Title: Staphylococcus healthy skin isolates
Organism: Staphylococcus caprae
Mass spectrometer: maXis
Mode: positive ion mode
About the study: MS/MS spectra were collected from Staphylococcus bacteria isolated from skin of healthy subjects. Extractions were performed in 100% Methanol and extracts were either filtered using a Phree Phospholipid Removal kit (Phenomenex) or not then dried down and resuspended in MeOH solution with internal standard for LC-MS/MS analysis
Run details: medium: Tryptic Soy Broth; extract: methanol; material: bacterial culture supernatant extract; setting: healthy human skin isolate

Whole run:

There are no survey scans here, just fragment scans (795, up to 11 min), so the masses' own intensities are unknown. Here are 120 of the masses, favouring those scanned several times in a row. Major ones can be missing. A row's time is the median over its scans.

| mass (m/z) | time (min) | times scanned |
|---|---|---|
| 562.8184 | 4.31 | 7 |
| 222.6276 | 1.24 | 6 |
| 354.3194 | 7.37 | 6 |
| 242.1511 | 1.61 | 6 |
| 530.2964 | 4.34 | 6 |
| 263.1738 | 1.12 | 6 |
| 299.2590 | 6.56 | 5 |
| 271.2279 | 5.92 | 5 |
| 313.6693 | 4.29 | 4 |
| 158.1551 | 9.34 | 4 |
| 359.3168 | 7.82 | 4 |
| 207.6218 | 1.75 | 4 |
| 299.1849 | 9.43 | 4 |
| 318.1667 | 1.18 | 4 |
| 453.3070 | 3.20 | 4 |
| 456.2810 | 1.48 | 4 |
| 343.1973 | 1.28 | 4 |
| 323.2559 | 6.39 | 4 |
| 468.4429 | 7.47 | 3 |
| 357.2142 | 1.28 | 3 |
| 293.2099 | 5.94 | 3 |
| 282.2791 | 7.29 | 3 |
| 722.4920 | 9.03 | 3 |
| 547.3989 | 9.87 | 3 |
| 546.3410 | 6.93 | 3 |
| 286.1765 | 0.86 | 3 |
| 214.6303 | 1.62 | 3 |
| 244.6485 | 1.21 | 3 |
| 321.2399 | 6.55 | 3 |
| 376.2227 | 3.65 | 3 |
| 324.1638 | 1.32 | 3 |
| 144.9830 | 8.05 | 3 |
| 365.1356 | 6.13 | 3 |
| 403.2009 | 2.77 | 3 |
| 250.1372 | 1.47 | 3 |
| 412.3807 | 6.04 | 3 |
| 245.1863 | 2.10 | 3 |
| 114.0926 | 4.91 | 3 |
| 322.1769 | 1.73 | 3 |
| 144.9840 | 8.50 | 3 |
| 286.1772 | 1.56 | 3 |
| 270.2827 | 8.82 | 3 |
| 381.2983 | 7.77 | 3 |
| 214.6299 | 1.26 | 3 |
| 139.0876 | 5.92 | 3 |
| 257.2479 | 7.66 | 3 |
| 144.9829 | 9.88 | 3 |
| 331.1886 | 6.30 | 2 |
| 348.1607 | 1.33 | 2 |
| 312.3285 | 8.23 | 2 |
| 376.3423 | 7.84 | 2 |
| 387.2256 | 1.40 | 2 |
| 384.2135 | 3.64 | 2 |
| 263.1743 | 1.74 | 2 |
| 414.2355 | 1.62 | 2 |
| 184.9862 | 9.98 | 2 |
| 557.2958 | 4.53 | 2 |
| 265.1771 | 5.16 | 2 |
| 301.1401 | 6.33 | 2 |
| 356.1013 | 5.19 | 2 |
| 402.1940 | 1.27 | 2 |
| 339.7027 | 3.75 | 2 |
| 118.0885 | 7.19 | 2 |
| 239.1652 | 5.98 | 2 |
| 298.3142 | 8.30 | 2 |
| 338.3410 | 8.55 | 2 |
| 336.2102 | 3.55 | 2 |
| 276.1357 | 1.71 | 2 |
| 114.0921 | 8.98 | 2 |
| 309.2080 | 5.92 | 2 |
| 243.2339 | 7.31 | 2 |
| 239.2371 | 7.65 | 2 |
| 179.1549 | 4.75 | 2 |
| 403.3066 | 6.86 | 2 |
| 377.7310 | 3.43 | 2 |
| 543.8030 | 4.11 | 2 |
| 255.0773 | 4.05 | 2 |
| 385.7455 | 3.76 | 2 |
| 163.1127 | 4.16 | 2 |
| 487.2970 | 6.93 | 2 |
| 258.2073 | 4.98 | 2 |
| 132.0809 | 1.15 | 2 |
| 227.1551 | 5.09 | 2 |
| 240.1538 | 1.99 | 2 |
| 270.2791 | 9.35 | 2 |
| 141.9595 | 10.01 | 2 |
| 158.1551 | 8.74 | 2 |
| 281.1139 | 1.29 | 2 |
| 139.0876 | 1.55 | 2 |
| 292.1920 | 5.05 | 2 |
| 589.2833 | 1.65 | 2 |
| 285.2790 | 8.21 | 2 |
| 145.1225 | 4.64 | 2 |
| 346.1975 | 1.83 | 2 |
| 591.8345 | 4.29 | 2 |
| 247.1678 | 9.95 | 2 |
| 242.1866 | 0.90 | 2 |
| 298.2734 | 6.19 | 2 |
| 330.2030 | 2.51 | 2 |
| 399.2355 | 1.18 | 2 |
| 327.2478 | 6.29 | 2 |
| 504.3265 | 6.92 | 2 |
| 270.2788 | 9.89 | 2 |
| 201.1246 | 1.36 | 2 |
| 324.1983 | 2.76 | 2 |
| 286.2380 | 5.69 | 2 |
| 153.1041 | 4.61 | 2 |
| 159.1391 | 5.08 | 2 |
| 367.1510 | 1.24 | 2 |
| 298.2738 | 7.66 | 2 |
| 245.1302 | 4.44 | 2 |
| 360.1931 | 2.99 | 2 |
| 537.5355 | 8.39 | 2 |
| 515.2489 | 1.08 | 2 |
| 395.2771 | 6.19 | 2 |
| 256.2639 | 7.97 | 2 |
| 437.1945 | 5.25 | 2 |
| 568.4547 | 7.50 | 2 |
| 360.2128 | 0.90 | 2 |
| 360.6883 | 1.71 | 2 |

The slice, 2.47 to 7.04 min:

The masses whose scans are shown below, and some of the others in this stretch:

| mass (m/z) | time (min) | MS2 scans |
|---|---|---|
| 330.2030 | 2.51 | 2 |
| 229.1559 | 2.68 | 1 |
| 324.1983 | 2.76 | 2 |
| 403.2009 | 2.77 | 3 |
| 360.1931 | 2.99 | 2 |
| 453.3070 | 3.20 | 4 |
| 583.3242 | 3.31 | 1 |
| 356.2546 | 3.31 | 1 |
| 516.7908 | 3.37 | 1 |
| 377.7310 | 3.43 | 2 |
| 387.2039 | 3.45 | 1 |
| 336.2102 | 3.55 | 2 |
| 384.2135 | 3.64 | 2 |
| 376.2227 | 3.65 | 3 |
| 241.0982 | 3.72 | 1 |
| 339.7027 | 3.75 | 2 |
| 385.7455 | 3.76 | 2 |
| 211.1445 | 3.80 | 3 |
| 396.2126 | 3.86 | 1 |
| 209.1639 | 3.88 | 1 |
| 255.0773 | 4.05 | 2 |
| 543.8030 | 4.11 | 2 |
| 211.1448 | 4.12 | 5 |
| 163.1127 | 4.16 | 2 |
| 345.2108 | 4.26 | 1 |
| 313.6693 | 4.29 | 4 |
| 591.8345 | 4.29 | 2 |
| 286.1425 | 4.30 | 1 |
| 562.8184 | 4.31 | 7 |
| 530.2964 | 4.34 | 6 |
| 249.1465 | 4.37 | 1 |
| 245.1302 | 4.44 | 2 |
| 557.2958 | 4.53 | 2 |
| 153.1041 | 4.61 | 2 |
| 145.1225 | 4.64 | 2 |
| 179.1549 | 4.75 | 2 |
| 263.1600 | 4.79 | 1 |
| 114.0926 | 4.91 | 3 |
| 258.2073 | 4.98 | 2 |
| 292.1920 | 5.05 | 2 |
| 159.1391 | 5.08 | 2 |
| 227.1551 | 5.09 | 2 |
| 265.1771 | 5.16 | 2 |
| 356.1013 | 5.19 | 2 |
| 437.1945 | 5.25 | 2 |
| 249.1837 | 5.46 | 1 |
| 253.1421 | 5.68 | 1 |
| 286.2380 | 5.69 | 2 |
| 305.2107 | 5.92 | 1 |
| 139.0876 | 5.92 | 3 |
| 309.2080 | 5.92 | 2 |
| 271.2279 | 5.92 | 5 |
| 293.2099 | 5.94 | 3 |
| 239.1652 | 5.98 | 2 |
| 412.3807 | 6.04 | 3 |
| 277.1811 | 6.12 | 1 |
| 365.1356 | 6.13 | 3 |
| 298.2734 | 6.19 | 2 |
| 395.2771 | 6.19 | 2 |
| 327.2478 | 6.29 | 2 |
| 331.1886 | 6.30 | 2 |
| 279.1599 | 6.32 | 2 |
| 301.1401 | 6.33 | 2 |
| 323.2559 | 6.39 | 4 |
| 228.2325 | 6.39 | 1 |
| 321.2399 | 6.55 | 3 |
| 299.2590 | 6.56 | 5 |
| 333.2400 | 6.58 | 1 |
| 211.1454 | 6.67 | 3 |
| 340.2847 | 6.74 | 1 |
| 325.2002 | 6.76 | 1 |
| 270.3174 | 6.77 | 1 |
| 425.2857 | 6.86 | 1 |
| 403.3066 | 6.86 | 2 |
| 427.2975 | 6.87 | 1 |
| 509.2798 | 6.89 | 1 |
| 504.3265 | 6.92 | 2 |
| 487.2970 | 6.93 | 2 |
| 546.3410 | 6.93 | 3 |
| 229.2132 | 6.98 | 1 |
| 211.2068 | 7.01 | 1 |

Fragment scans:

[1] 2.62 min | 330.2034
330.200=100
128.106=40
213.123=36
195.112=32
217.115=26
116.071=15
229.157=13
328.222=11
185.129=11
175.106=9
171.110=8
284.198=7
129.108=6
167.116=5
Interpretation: Best ion formula, uncertain: C15H28N3O5+. (p = 0.77)

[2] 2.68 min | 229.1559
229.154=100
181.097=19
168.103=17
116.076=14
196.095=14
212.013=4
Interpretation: Likely formula C11H20N2O3 ([M+H]+, ion C11H21N2O3+). (p = 0.87) Likely class: Carboxylic acids and derivatives. A better scan would help confirm this.

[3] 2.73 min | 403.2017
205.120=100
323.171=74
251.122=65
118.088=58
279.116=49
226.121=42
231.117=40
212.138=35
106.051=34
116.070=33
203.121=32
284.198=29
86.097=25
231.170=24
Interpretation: Low-mass fragments fit 118.088 C5H12NO2+, 116.070 C5H10NO2+, 86.097 C5H12N+.

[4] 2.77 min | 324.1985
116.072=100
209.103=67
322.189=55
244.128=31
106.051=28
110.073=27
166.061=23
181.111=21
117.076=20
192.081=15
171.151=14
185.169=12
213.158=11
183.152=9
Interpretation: Candidate ion formulas, none certain: C14H30NO7+, score 0.09. Low-mass fragments fit 116.072 C5H10NO2+.

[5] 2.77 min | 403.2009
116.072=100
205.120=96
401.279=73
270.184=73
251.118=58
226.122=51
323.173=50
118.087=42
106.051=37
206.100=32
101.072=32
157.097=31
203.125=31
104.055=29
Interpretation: Low-mass fragments fit 118.087 C5H12NO2+, 116.072 C5H10NO2+, 101.072 C4H9N2O+.

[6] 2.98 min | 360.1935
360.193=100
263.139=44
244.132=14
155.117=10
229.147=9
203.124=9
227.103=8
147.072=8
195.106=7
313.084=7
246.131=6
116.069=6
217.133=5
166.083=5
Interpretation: Candidate ion formulas, none certain: C16H30N3O4S+, score 0.09. Low-mass fragments fit 116.069 C5H10NO2+.

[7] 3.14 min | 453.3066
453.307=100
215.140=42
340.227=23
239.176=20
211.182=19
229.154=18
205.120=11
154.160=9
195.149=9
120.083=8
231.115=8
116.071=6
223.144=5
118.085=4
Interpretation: Best ion formula, uncertain: C23H41N4O5+. (p = 0.81)

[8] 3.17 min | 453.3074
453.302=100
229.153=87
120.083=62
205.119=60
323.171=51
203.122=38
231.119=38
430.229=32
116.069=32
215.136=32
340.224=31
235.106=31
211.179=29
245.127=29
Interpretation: Best ion formula, uncertain: C23H41N4O5+. A better scan would help confirm this. (p = 0.79)

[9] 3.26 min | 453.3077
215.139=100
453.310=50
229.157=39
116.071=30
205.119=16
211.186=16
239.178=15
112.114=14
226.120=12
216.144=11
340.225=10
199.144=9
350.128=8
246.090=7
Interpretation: Best ion formula, uncertain: C23H41N4O5+. A better scan would help confirm this. (p = 0.79)

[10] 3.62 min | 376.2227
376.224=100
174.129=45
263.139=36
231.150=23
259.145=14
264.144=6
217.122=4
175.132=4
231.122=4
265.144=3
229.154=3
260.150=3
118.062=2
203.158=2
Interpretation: Best ion formula, uncertain: C20H30N3O4+. A better scan would help confirm this. (p = 0.85)

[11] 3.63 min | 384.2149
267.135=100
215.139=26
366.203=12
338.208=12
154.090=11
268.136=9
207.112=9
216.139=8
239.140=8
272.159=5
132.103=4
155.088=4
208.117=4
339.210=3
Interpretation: Likely formula C18H29N3O6 ([M+H]+, ion C18H30N3O6+). (p = 0.92)

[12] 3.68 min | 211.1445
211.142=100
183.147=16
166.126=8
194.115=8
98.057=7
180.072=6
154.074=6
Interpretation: Likely formula C11H18N2O2 ([M+H]+, ion C11H19N2O2+).

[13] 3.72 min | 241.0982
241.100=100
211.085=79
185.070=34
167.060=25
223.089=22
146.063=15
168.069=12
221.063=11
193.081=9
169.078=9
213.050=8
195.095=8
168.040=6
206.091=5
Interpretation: Likely formula C14H12N2O2 ([M+H]+, ion C14H13N2O2+). (p = 0.95).
Ranked candidates for C14H12N2O2 [M+H]+: 3-hydroxy-1-(9H-pyrido[3,4-b]indol-1-yl)propan-1-one, O=C(CCO)c1nccc2c1[nH]c1ccccc12 (in silico) (0.19); other (0.81)

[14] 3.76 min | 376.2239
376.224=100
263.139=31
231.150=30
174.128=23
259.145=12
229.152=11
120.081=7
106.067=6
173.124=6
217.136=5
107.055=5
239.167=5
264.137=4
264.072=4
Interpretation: Best ion formula, uncertain: C20H30N3O4+. A better scan would help confirm this. (p = 0.85)

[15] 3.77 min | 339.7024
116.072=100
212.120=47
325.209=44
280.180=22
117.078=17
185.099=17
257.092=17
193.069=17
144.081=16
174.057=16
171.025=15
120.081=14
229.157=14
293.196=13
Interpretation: Low-mass fragments fit 116.072 C5H10NO2+.

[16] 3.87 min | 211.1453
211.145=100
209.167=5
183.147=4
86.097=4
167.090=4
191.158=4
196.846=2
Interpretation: The ion is C11H19N2O2+. A better scan would help confirm this.

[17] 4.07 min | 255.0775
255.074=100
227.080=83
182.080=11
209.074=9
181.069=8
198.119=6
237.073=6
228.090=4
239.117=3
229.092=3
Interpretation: Likely formula C14H10N2O3 ([M+H]+, ion C14H11N2O3+). A better scan would help confirm this. (p = 0.93).
Ranked candidates for C14H10N2O3 [M+H]+: 9H-Pyrido(3,4-b)indole-3-carboxylic acid, 1-acetyl-, CC(=O)c1nc(C(=O)O)cc2c1[nH]c1ccccc12 (0.13); O=C(O)c1cc2c([nH]c3ccccc32)c(C=CO)n1 (in silico) (0.04); 5-methyl-4-oxo-1H-1,10-phenanthroline-2-carboxylic acid, Cc1cc2cccnc2c2[nH]c(C(=O)O)cc(=O)c12 (0.03); other (0.80)

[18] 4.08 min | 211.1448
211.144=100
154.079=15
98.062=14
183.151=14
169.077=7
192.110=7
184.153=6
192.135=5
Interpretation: The ion is C11H19N2O2+. A better scan would help confirm this.

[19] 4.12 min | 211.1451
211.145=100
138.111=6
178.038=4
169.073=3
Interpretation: The ion is C11H19N2O2+. A better scan would help confirm this.

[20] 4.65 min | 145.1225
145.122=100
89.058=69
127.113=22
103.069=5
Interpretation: Likely formula C8H16O2 ([M+H]+, ion C8H17O2+). (p = 0.92).
Ranked candidates for C8H16O2 [M+H]+: octanoate, CCCCCCCC(=O)O (0.34); Butyl butyrate, CCCCOC(=O)CCC (0.08); Isobutyl isobutyrate, CC(C)COC(=O)C(C)C (0.07); other (0.51)

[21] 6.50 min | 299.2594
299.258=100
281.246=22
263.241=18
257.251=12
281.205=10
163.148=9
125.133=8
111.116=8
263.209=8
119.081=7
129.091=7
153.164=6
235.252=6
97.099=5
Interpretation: Best ion formula, uncertain: C18H35O3+.

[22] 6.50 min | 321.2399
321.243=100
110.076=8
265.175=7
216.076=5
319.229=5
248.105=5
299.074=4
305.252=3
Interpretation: Best ion formula, uncertain: C18H34NaO3+. Another ion of the same compound would help confirm this.

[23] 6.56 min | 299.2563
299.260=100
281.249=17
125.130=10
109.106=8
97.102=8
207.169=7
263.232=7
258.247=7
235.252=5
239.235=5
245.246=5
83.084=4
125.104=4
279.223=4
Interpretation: Best ion formula, uncertain: C18H35O3+.

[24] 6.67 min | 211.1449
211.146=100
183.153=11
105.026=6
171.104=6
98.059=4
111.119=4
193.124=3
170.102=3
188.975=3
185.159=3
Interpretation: The ion is C11H19N2O2+. A better scan would help confirm this.

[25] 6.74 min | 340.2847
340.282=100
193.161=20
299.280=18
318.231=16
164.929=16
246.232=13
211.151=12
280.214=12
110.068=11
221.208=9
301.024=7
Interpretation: Best ion formula, uncertain: C20H38NO3+. Another ion of the same compound would help confirm this.

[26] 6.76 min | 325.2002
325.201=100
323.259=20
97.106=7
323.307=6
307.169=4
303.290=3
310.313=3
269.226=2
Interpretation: The ion is C16H30NaO5+. Another ion of the same compound would help confirm this.

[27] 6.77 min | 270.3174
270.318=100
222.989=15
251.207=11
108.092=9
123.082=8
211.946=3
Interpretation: Best ion formula, uncertain: C18H40N+. A better scan would help confirm this.

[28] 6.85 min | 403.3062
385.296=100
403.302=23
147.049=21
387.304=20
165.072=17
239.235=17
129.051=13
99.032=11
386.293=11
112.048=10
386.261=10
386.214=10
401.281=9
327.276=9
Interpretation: The ion is C22H43O6+. (p = 0.92). Likely class: Fatty Acyls. A better scan would help confirm this.
Ranked candidates: Span 40, CCCCCCCCCCCCCCCC(=O)OCC(O)C1OCC(O)C1O as [M+H]+ (0.13); 2,3,4,5,6-pentahydroxyhexyl hexadecanoate, CCCCCCCCCCCCCCCC(=O)OCC(O)C(O)C(O)C(O)CO as [M+H-H2O]+ (0.03); other (0.84)

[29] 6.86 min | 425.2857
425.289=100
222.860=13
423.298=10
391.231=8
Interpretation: Best ion formula, uncertain: C22H42NaO6+. Another ion of the same compound would help confirm this.

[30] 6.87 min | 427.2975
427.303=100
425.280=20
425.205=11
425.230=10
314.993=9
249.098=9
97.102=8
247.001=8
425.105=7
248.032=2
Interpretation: The ion is C22H44NaO6+. Another ion of the same compound would help confirm this.

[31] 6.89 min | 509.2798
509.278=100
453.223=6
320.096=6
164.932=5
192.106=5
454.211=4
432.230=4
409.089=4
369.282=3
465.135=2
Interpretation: Best ion formula, uncertain: C29H43NaO4P+. Another ion of the same compound would help confirm this.

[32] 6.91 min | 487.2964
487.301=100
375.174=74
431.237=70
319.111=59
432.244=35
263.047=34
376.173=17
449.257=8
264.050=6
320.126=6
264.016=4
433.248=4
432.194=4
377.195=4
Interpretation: [M+H]+ of C29H43O4P; best candidate, uncertain: CC(C)(C)c1cc2c(c(C(C)(C)C)c1)OP(=O)(O)Oc1c(cc(C(C)(C)C)cc1C(C)(C)C)C2. (p = 0.54). Likely class: Organic phosphoric acids and derivatives.
Ranked candidates for C29H43O4P [M+H]+: CC(C)(C)c1cc2c(c(C(C)(C)C)c1)OP(=O)(O)Oc1c(cc(C(C)(C)C)cc1C(C)(C)C)C2 (0.54); COP1(=O)Oc2c(cc(C(C)(C)C)cc2C(C)(C)C)-c2cc(C(C)(C)C)cc(C(C)(C)C)c2O1 (0.03); CC(C)(C)c1cc(C(C)(C)C)c2cc1Cc1cc(c(C(C)(C)C)cc1C(C)(C)C)OP(=O)(O)O2 (0.03); other (0.40)

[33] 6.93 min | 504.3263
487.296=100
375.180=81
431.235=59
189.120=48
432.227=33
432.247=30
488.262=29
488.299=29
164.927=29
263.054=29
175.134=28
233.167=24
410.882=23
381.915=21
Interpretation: Appears at about the same time as scan 32, and together they fit one molecule, C29H43O4P, as [M+H]+ there and [M+NH4]+ here. Without that clue: Best ion formula, uncertain: C31H42N3O3+. A better scan would help confirm this. (p = 0.60)

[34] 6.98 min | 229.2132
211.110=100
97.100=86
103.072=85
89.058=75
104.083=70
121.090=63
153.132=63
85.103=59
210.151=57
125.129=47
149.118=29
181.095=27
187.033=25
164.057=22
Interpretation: The ion is C14H29O2+. A better scan would help confirm this.

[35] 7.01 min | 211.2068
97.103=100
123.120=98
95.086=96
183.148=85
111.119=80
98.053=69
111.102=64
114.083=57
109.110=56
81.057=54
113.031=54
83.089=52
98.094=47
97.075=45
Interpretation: Best ion formula, uncertain: C14H27O+. A better scan would help confirm this.

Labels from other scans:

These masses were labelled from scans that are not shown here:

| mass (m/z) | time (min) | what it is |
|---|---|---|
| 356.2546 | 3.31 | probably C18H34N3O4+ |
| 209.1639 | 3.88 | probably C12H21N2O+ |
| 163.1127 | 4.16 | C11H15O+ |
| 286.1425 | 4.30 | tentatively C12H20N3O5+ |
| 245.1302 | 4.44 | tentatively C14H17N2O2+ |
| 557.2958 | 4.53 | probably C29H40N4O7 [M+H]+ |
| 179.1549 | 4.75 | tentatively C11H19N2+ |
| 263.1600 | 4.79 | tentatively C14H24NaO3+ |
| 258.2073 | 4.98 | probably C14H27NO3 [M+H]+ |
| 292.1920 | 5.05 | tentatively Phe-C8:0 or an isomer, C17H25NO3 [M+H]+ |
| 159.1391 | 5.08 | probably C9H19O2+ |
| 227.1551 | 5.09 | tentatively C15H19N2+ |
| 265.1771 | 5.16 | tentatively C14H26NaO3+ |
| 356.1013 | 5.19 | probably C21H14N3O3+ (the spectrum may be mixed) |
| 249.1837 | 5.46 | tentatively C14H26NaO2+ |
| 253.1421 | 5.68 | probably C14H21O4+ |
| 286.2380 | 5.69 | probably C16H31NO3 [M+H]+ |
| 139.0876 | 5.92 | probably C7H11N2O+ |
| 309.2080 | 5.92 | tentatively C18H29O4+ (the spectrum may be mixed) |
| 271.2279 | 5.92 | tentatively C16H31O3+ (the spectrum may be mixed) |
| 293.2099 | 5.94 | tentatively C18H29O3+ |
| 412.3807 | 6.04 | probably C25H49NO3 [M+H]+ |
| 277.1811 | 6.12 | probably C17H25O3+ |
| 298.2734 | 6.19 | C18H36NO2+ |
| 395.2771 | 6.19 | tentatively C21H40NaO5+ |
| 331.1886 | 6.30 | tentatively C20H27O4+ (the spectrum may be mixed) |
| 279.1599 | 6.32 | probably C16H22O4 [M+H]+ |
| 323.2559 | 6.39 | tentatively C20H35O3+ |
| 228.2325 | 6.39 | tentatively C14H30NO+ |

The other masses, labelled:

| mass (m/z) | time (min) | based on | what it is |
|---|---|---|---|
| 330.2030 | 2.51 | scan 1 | tentatively C15H28N3O5+ |
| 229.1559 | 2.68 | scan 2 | probably C11H20N2O3 [M+H]+ |
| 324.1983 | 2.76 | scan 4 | not assigned |
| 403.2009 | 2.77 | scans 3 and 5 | not assigned |
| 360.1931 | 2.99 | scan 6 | not assigned |
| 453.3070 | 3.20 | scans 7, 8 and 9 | tentatively C23H41N4O5+ |
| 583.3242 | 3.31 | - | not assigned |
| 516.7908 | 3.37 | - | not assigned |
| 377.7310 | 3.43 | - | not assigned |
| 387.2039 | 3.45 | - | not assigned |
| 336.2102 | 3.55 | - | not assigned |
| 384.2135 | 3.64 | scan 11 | probably C18H29N3O6 [M+H]+ |
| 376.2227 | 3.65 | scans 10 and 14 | tentatively C20H30N3O4+ |
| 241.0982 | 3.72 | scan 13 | probably C14H12N2O2 [M+H]+ |
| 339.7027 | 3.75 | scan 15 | not assigned |
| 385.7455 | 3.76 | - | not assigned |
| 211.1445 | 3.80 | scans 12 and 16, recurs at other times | probably C11H18N2O2 [M+H]+ (perhaps background, or a peak's tail) |
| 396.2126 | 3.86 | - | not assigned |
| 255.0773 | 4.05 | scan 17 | probably C14H10N2O3 [M+H]+ |
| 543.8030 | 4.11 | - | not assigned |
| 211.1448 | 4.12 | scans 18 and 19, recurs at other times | probably C11H19N2O2+ (perhaps background, or a peak's tail) |
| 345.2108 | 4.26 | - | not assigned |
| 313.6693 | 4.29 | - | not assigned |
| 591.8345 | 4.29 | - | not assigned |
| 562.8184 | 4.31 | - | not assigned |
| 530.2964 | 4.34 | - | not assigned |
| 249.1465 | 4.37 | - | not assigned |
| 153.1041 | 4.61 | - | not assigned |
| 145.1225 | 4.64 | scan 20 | probably C8H16O2 [M+H]+ |
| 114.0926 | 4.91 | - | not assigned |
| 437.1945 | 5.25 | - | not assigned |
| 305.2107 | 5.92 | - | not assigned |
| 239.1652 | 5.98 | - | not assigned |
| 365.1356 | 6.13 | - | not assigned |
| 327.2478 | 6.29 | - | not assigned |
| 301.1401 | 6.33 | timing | probably [M+Na]+ of the molecule that gives 279.1599 (C16H22O4) |
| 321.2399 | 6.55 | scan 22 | tentatively C18H34NaO3+ |
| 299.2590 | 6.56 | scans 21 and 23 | tentatively C18H35O3+ |
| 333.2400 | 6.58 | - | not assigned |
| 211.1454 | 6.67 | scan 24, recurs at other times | probably C11H19N2O2+ (perhaps background, or a peak's tail) |
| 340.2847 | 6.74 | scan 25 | tentatively C20H38NO3+ |
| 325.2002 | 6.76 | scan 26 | probably C16H30NaO5+ |
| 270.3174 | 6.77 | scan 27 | tentatively C18H40N+ |
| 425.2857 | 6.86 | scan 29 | tentatively C22H42NaO6+ |
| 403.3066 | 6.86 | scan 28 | probably C22H43O6+ |
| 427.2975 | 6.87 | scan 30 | probably C22H44NaO6+ |
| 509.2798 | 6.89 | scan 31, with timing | probably [M+Na]+ of the molecule that gives 487.2970 (C29H43O4P), usually a lab contaminant |
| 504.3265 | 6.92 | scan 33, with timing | tentatively C31H42N3O3+, though it may just be [M+NH4]+ of the molecule that gives 487.2970 (C29H43O4P), usually a lab contaminant |
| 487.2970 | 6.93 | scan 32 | tentatively CC(C)(C)c1cc2c(c(C(C)(C)C)c1)OP(=O)(O)Oc1c(cc(C(C)(C)C)cc1C(C)(C)C)C2, C29H43O4P [M+H]+, usually a lab contaminant |
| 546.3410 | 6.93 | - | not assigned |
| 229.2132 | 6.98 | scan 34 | probably C14H29O2+ |
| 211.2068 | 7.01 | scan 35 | tentatively C14H27O+ |

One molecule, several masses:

- At 6.32 min, 2 masses probably come from one molecule, C16H22O4: 279.1599 [M+H]+ and 301.1401 [M+Na]+.
- At 6.93 min, 2 masses probably come from one molecule, tentatively CC(C)(C)c1cc2c(c(C(C)(C)C)c1)OP(=O)(O)Oc1c(cc(C(C)(C)C)cc1C(C)(C)C)C2 (C29H43O4P), usually a lab contaminant: 487.2970 [M+H]+ and 509.2798 [M+Na]+.